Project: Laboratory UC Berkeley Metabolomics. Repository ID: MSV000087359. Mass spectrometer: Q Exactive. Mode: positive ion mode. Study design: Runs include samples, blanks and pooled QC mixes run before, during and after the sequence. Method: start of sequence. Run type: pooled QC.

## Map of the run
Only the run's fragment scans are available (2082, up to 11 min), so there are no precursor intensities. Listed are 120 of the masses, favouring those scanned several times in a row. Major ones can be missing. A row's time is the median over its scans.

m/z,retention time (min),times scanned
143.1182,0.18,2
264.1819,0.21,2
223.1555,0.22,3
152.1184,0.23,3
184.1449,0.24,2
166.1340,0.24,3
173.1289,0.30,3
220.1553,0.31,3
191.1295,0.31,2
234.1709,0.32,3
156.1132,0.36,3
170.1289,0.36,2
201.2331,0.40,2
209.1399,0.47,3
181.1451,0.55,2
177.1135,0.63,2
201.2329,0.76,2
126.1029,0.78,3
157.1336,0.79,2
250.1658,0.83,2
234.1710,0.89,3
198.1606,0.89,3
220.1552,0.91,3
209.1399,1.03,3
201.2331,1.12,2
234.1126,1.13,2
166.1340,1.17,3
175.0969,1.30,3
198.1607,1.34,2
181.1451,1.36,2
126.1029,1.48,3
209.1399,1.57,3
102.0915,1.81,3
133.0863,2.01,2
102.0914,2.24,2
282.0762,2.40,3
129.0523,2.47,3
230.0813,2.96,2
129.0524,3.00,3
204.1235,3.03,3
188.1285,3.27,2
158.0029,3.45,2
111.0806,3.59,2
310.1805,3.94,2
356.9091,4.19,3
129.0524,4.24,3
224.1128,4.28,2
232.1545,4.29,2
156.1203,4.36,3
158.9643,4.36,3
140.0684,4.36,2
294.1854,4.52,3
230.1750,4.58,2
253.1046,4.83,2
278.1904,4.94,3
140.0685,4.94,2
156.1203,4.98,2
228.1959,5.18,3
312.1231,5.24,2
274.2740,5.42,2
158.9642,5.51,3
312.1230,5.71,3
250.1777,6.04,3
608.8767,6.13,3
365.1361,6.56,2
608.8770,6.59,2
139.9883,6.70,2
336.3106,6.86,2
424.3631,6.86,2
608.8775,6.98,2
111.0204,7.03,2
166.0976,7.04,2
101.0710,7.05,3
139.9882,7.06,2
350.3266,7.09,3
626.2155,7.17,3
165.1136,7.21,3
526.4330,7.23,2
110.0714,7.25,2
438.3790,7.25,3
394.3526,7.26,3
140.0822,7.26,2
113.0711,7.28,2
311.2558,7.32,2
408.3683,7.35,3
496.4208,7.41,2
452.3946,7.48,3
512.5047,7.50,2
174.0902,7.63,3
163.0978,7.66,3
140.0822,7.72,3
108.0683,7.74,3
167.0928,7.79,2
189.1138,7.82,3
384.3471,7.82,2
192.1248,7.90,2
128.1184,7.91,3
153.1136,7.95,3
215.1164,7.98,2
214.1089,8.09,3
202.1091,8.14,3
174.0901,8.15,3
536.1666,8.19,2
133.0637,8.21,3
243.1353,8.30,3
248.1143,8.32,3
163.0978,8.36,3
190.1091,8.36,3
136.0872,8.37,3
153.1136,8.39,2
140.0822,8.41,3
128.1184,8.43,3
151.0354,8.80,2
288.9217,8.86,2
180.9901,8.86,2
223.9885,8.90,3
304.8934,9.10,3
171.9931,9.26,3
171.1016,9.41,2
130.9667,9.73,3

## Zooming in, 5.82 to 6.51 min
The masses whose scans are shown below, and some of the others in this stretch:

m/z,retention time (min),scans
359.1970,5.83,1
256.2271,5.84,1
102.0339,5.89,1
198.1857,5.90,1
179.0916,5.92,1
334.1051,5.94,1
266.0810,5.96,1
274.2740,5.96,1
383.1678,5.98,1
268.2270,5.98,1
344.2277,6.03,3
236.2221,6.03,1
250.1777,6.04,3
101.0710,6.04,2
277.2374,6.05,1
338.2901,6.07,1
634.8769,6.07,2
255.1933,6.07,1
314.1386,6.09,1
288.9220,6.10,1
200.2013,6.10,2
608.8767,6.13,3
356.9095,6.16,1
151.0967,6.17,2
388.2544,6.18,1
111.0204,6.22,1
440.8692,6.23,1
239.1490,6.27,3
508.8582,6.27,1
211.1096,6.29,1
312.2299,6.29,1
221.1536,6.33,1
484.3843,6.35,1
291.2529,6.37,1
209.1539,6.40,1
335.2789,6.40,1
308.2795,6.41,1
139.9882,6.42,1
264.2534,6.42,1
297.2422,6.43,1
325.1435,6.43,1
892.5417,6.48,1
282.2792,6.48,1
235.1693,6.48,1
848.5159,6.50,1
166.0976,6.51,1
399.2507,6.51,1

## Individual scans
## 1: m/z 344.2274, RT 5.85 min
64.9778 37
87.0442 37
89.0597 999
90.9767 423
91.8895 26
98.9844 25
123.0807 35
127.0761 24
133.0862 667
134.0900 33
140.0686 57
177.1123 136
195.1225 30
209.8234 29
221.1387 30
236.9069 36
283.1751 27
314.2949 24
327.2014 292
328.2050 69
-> heptaethylene glycol, OCCOCCOCCOCCOCCOCCOCCO; C14H30O8, [M+NH4]+. No standard was run. (p = 0.93). Likely class: Organooxygen compounds.
Structure candidates for C14H30O8 [M+NH4]+, most likely first: heptaethylene glycol, OCCOCCOCCOCCOCCOCCOCCO, p=0.93; none of these, p=0.07
Peaks: m/z 89.0597 C4H9O2+; m/z 133.0862 C6H13O3+; m/z 177.1123 C8H17O4+; m/z 327.2014 C14H31O8+ loss of NH3

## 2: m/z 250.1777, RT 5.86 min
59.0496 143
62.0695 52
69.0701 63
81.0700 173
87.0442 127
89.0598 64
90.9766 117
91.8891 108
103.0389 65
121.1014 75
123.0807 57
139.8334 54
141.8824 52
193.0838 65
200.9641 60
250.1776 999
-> The ion is C13H25NNaO2+. Another ion of the same compound would help confirm this. (p = 0.98).
Peaks: m/z 59.0496 C3H7O+ loss of C10H18NNaO; m/z 69.0701 C5H9+ loss of C8H16NNaO2; m/z 81.0700 C6H9+ loss of C7H16NNaO2; m/z 87.0442 C4H7O2+ loss of C9H18NNa; m/z 121.1014 C9H13+; m/z 123.0807 C8H11O+; m/z 250.1776 C13H25NNaO2+ (precursor)

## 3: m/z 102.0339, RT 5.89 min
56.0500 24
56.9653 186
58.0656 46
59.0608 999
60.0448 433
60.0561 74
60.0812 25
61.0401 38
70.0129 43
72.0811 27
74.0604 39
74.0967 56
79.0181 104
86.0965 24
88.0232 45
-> No formula scored well. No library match.

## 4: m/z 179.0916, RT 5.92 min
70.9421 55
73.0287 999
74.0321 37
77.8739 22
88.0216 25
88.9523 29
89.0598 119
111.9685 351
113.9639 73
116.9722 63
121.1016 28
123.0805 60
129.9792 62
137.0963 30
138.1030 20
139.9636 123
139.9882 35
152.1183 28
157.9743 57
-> Tentatively 2-[2-(2-hydroxyethoxy)ethoxy]ethyl formate, O=COCCOCCOCCO (C7H14O5, [M+H]+). (p = 0.50).
Structure candidates for C7H14O5 [M+H]+, most likely first: 2-[2-(2-hydroxyethoxy)ethoxy]ethyl formate, O=COCCOCCOCCO, p=0.50; none of these, p=0.50
Peaks: m/z 73.0287 C3H5O2+ loss of C4H10O3; m/z 89.0598 C4H9O2+ loss of C3H6O3

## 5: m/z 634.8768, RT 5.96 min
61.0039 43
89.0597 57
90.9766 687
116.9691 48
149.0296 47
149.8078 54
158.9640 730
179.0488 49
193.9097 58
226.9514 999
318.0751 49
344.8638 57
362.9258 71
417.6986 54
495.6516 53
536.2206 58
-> Likely salt cluster ion. (p = 0.80)

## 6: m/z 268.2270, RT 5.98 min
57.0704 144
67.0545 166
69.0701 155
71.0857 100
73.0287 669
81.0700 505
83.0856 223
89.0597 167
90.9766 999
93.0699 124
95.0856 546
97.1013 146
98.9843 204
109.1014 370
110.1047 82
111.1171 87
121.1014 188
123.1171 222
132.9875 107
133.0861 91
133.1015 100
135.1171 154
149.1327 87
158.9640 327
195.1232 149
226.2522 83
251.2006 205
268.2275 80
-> The ion is C16H30NO2+. Another ion of the same compound would help confirm this. (p = 0.92).
Peaks: m/z 57.0704 C4H9+; m/z 67.0545 C5H7+; m/z 69.0701 C5H9+ loss of C11H21NO2; m/z 71.0857 C5H11+ loss of C11H19NO2; m/z 73.0287 C3H5O2+ loss of C13H25N; m/z 81.0700 C6H9+ loss of C10H21NO2; m/z 83.0856 C6H11+ loss of C10H19NO2; m/z 93.0699 C7H9+ loss of C9H21NO2; m/z 95.0856 C7H11+ loss of C9H19NO2; m/z 97.1013 C7H13+ loss of C9H17NO2; m/z 109.1014 C8H13+ loss of C8H17NO2; m/z 111.1171 C8H15+ loss of C8H15NO2; m/z 121.1014 C9H13+ loss of C7H17NO2; m/z 123.1171 C9H15+ loss of C7H15NO2; m/z 133.1015 C10H13+; m/z 135.1171 C10H15+ loss of C6H15NO2; m/z 149.1327 C11H17+ loss of C5H13NO2; m/z 251.2006 C16H27O2+ loss of NH3; m/z 268.2275 C16H30NO2+ (precursor)

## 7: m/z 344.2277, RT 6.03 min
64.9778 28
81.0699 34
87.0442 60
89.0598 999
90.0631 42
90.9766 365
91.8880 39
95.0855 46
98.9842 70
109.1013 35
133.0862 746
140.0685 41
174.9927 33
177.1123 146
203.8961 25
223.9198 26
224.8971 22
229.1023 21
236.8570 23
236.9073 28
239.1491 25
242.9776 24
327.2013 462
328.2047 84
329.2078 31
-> heptaethylene glycol, OCCOCCOCCOCCOCCOCCOCCO; C14H30O8, [M+NH4]+. No standard was run. (p = 0.92). Likely class: Organooxygen compounds.
Structure candidates for C14H30O8 [M+NH4]+, most likely first: heptaethylene glycol, OCCOCCOCCOCCOCCOCCOCCO, p=0.92; none of these, p=0.08
Peaks: m/z 87.0442 C4H7O2+; m/z 89.0598 C4H9O2+; m/z 95.0855 C7H11+; m/z 133.0862 C6H13O3+; m/z 177.1123 C8H17O4+; m/z 327.2013 C14H31O8+ loss of NH3

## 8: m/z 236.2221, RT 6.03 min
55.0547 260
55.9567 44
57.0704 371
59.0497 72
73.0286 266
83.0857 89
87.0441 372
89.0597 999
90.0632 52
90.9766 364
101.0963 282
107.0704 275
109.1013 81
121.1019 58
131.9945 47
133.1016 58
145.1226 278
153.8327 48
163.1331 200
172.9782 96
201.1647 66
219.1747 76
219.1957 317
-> Likely 1-[2-(2-butoxyethoxy)ethoxy]butane, CCCCOCCOCCOCCCC (C12H26O3, [M+NH4]+). (p = 0.73). Likely class: Organooxygen compounds.
Structure candidates for C12H26O3 [M+NH4]+, most likely first: 1-[2-(2-butoxyethoxy)ethoxy]butane, CCCCOCCOCCOCCCC, p=0.73; none of these, p=0.27
Peaks: m/z 55.0547 C4H7+; m/z 57.0704 C4H9+; m/z 59.0497 C3H7O+; m/z 73.0286 C3H5O2+; m/z 83.0857 C6H11+; m/z 87.0441 C4H7O2+; m/z 101.0963 C6H13O+; m/z 107.0704 C4H11O3+ loss of C8H19N; m/z 109.1013 C8H13+; m/z 121.1019 C9H13+; m/z 163.1331 C8H19O3+ loss of C4H11N; m/z 219.1957 C12H27O3+ loss of NH3

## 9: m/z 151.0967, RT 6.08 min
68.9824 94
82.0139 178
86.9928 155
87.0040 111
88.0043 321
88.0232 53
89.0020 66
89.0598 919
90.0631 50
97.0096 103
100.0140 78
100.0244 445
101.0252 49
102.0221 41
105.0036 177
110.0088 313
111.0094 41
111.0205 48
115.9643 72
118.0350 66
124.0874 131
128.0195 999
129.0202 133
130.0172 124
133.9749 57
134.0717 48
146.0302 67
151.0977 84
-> The ion is C6H15O4+. Some main peaks are unassigned, so the spectrum may be mixed.

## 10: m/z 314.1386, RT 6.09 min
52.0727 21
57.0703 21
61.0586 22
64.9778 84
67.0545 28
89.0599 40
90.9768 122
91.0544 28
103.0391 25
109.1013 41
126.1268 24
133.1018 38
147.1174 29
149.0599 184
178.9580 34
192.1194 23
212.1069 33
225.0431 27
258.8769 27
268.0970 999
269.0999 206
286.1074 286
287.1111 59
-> Coumarin 314, CCOC(=O)c1cc2cc3c4c(c2oc1=O)CCCN4CCC3; C18H19NO4, [M+H]+. No standard was run. (p = 0.92). Likely class: Coumarins and derivatives.
Structure candidates for C18H19NO4 [M+H]+, most likely first: Coumarin 314, CCOC(=O)c1cc2cc3c4c(c2oc1=O)CCCN4CCC3, p=0.92; none of these, p=0.08
Peaks: m/z 109.1013 C8H13+; m/z 149.0599 C9H9O2+ loss of C9H11NO2; m/z 268.0970 C16H14NO3+ loss of C2H6O; m/z 286.1074 C16H16NO4+ loss of C2H4

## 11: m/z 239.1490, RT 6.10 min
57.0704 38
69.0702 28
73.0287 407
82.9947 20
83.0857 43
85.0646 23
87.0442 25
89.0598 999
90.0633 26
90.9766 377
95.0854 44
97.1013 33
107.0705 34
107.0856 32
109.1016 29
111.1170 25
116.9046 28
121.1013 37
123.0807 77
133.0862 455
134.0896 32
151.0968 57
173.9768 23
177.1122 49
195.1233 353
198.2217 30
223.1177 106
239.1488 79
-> The ion is C10H23O6+. (p = 1.00). Likely class: Organooxygen compounds. Possibly formed in the source.
Peaks: m/z 73.0287 C3H5O2+; m/z 83.0857 C6H11+; m/z 89.0598 C4H9O2+ loss of C6H14O4; m/z 95.0854 C7H11+; m/z 123.0807 C8H11O+; m/z 133.0862 C6H13O3+ loss of C4H10O3; m/z 151.0968 C6H15O4+ loss of C4H8O2; m/z 177.1122 C8H17O4+ loss of C2H6O2; m/z 195.1233 C8H19O5+ loss of C2H4O; m/z 223.1177 C9H19O6+ loss of CH4; m/z 239.1488 C10H23O6+ (precursor)

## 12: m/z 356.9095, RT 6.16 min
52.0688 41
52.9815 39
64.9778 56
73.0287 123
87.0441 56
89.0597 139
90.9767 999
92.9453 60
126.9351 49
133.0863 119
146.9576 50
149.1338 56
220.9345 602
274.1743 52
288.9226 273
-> By mass alone: 133.0863 C6H13O3+, 89.0597 C4H9O2+, 87.0441 C4H7O2+, 73.0287 C3H5O2+. No formula scored well. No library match.

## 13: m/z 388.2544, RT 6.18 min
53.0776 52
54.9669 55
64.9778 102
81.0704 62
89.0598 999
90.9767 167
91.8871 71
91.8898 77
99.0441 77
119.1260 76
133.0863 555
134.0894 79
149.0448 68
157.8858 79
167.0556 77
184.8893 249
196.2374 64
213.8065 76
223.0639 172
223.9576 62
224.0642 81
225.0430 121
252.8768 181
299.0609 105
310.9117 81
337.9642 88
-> Likely Octaethylene glycol, OCCOCCOCCOCCOCCOCCOCCOCCO (C16H34O9, [M+NH4]+). (p = 0.83). Likely class: Organooxygen compounds.
Structure candidates for C16H34O9 [M+NH4]+, most likely first: Octaethylene glycol, OCCOCCOCCOCCOCCOCCOCCOCCO, p=0.83; none of these, p=0.17
Peaks: m/z 81.0704 C6H9+; m/z 89.0598 C4H9O2+; m/z 99.0441 C5H7O2+; m/z 133.0863 C6H13O3+; m/z 149.0448 C5H9O5+; m/z 167.0556 C5H11O6+

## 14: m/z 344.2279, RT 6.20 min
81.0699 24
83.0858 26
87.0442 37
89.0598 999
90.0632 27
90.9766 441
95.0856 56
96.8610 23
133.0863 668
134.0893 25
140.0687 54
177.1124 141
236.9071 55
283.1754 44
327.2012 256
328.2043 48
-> heptaethylene glycol, OCCOCCOCCOCCOCCOCCOCCO; C14H30O8, [M+NH4]+. No standard was run. (p = 0.93). Likely class: Organooxygen compounds.
Structure candidates for C14H30O8 [M+NH4]+, most likely first: heptaethylene glycol, OCCOCCOCCOCCOCCOCCOCCO, p=0.93; none of these, p=0.07
Peaks: m/z 89.0598 C4H9O2+; m/z 95.0856 C7H11+; m/z 133.0863 C6H13O3+; m/z 177.1124 C8H17O4+; m/z 283.1754 C12H27O7+ loss of C2H7NO; m/z 327.2012 C14H31O8+ loss of NH3

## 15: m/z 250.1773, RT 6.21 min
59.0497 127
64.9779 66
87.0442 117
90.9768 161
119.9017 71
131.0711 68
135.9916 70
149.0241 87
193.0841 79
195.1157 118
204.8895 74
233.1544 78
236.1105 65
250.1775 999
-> Best ion formula, uncertain: C13H25NNaO2+. This scan alone may not settle the call.

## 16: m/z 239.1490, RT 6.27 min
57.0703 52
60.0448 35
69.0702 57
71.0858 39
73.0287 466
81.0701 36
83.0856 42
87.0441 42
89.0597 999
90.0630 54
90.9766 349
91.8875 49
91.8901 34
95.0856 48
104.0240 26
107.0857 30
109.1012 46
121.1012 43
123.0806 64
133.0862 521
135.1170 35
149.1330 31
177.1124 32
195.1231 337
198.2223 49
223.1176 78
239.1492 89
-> The ion is C10H23O6+. (p = 1.00). Likely class: Organooxygen compounds. Possibly formed in the source.
Peaks: m/z 57.0703 C4H9+ loss of C6H14O6; m/z 69.0702 C5H9+; m/z 73.0287 C3H5O2+; m/z 83.0856 C6H11+; m/z 87.0441 C4H7O2+; m/z 89.0597 C4H9O2+ loss of C6H14O4; m/z 95.0856 C7H11+; m/z 109.1012 C8H13+; m/z 121.1012 C9H13+; m/z 123.0806 C8H11O+; m/z 133.0862 C6H13O3+ loss of C4H10O3; m/z 195.1231 C8H19O5+ loss of C2H4O; m/z 223.1176 C9H19O6+ loss of CH4; m/z 239.1492 C10H23O6+ (precursor)

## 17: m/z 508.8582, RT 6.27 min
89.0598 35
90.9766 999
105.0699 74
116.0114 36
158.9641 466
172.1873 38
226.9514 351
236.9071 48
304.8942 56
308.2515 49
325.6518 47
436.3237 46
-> Likely inorganic or metal-containing ion. (p = 0.80)

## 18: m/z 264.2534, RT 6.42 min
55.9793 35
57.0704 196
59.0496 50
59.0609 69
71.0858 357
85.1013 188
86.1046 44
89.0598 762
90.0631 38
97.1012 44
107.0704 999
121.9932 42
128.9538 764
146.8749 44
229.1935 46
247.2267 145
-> Ion C14H34NO3+, likely [M+NH4]+ of C14H30O3; structure open. (p = 0.97). Likely class: Organooxygen compounds.
Structure candidates for C14H30O3 [M+NH4]+, most likely first: 2-(2-decoxyethoxy)ethanol, CCCCCCCCCCOCCOCCO, p=0.40; 2-[2-(8-methylnonoxy)ethoxy]ethanol, CC(C)CCCCCCCOCCOCCO, p=0.09; 2-[2-(7-methylnonoxy)ethoxy]ethanol, CCC(C)CCCCCCOCCOCCO, p=0.04; 2-[2-(3-methylnonoxy)ethoxy]ethanol, CCCCCCC(C)CCOCCOCCO, p=0.03; none of these, p=0.44
Peaks: m/z 57.0704 C4H9+; m/z 59.0496 C3H7O+; m/z 71.0858 C5H11+; m/z 85.1013 C6H13+; m/z 97.1012 C7H13+; m/z 107.0704 C4H11O3+ loss of C10H23N; m/z 247.2267 C14H31O3+ loss of NH3

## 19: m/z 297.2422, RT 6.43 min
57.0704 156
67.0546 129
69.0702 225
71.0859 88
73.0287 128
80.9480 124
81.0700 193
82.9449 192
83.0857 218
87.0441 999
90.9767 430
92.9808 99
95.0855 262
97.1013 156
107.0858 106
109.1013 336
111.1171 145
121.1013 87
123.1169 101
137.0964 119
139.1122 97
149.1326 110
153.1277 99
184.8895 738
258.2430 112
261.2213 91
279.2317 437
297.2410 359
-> The ion is C18H33O3+. (p = 1.00).
Peaks: m/z 57.0704 C4H9+; m/z 67.0546 C5H7+; m/z 69.0702 C5H9+; m/z 71.0859 C5H11+; m/z 73.0287 C3H5O2+; m/z 81.0700 C6H9+; m/z 83.0857 C6H11+; m/z 87.0441 C4H7O2+; m/z 95.0855 C7H11+; m/z 97.1013 C7H13+; m/z 107.0858 C8H11+ loss of C10H22O3; m/z 109.1013 C8H13+ loss of C10H20O3; m/z 111.1171 C8H15+ loss of C10H18O3; m/z 121.1013 C9H13+ loss of C9H20O3; m/z 123.1169 C9H15+ loss of C9H18O3; m/z 137.0964 C9H13O+ loss of C9H20O2; m/z 139.1122 C9H15O+ loss of C9H18O2; m/z 149.1326 C11H17+ loss of C7H16O3; m/z 153.1277 C10H17O+ loss of C8H16O2; m/z 261.2213 C18H29O+ loss of 2 H2O; m/z 279.2317 C18H31O2+ loss of H2O; m/z 297.2410 C18H33O3+ (precursor)

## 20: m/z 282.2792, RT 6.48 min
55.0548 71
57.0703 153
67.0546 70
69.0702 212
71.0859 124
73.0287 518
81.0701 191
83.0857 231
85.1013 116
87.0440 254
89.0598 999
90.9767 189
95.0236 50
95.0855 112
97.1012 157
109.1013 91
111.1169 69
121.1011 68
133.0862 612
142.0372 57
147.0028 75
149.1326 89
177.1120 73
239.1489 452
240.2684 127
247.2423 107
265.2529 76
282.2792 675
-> The ion is C18H36NO+. This scan alone may not settle the call. Some main peaks are unassigned, so the spectrum may be mixed.

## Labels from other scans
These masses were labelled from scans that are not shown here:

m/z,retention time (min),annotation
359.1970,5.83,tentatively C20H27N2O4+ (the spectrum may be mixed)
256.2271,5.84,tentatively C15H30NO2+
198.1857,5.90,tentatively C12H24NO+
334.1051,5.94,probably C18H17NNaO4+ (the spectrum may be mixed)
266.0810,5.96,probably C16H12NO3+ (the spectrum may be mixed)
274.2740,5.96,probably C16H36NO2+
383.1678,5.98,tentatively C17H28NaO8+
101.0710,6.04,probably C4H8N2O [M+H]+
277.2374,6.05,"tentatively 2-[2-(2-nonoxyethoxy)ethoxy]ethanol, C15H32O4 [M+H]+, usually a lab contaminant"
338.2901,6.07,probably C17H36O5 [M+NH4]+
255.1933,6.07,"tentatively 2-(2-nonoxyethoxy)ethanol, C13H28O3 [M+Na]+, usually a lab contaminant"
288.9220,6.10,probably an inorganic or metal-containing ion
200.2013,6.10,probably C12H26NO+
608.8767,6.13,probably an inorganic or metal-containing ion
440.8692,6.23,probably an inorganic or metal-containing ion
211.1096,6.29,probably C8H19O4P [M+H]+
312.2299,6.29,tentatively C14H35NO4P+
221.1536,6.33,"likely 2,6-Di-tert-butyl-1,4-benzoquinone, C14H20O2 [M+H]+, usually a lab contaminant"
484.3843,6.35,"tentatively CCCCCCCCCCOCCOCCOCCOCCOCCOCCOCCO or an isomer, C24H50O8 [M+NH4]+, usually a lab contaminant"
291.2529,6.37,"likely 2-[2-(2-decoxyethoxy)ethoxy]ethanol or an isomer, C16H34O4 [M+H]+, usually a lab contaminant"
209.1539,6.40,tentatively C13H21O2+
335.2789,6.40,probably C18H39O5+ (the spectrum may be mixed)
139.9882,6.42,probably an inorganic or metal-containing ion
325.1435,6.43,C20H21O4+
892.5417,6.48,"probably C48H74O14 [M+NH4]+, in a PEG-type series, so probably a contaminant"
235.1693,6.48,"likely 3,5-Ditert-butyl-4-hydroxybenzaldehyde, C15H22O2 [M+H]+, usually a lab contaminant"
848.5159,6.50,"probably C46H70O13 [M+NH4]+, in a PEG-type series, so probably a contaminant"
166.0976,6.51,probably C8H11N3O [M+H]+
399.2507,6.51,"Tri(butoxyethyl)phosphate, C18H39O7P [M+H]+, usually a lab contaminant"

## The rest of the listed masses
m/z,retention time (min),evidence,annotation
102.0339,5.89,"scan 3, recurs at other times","unlabelled (perhaps background, or a peak's tail)"
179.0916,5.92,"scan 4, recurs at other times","tentatively 2-[2-(2-hydroxyethoxy)ethoxy]ethyl formate, C7H14O5 [M+H]+, usually a lab contaminant (perhaps background, or a peak's tail)"
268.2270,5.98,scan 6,probably C16H30NO2+
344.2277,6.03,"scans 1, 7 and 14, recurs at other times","heptaethylene glycol, C14H30O8 [M+NH4]+, usually a lab contaminant (perhaps background, or a peak's tail)"
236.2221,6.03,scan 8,"likely 1-[2-(2-butoxyethoxy)ethoxy]butane, C12H26O3 [M+NH4]+, usually a lab contaminant"
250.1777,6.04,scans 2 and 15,probably C13H25NNaO2+
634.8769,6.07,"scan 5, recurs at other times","probably a salt cluster ion (perhaps background, or a peak's tail)"
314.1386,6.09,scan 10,"Coumarin 314, C18H19NO4 [M+H]+, usually a lab contaminant"
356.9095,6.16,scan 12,unlabelled
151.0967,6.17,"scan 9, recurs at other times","probably C6H15O4+ (the spectrum may be mixed) (perhaps background, or a peak's tail)"
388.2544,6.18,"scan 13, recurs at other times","likely Octaethylene glycol, C16H34O9 [M+NH4]+, usually a lab contaminant (perhaps background, or a peak's tail)"
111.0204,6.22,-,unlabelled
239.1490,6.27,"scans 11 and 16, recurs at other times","C10H23O6+ (perhaps background, or a peak's tail)"
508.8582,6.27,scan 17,probably an inorganic or metal-containing ion
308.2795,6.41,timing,"probably [M+NH4]+ of the molecule that gives 291.2529 (likely 2-[2-(2-decoxyethoxy)ethoxy]ethanol or an isomer), usually a lab contaminant"
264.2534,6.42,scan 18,probably C14H30O3 [M+NH4]+
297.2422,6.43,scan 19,C18H33O3+
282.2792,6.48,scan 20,probably C18H36NO+ (the spectrum may be mixed)

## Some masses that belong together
- At 6.37 min, 2 masses probably come from one molecule, likely 2-[2-(2-decoxyethoxy)ethoxy]ethanol or an isomer (C16H34O4), usually a lab contaminant: 291.2529 [M+H]+ and 308.2795 [M+NH4]+.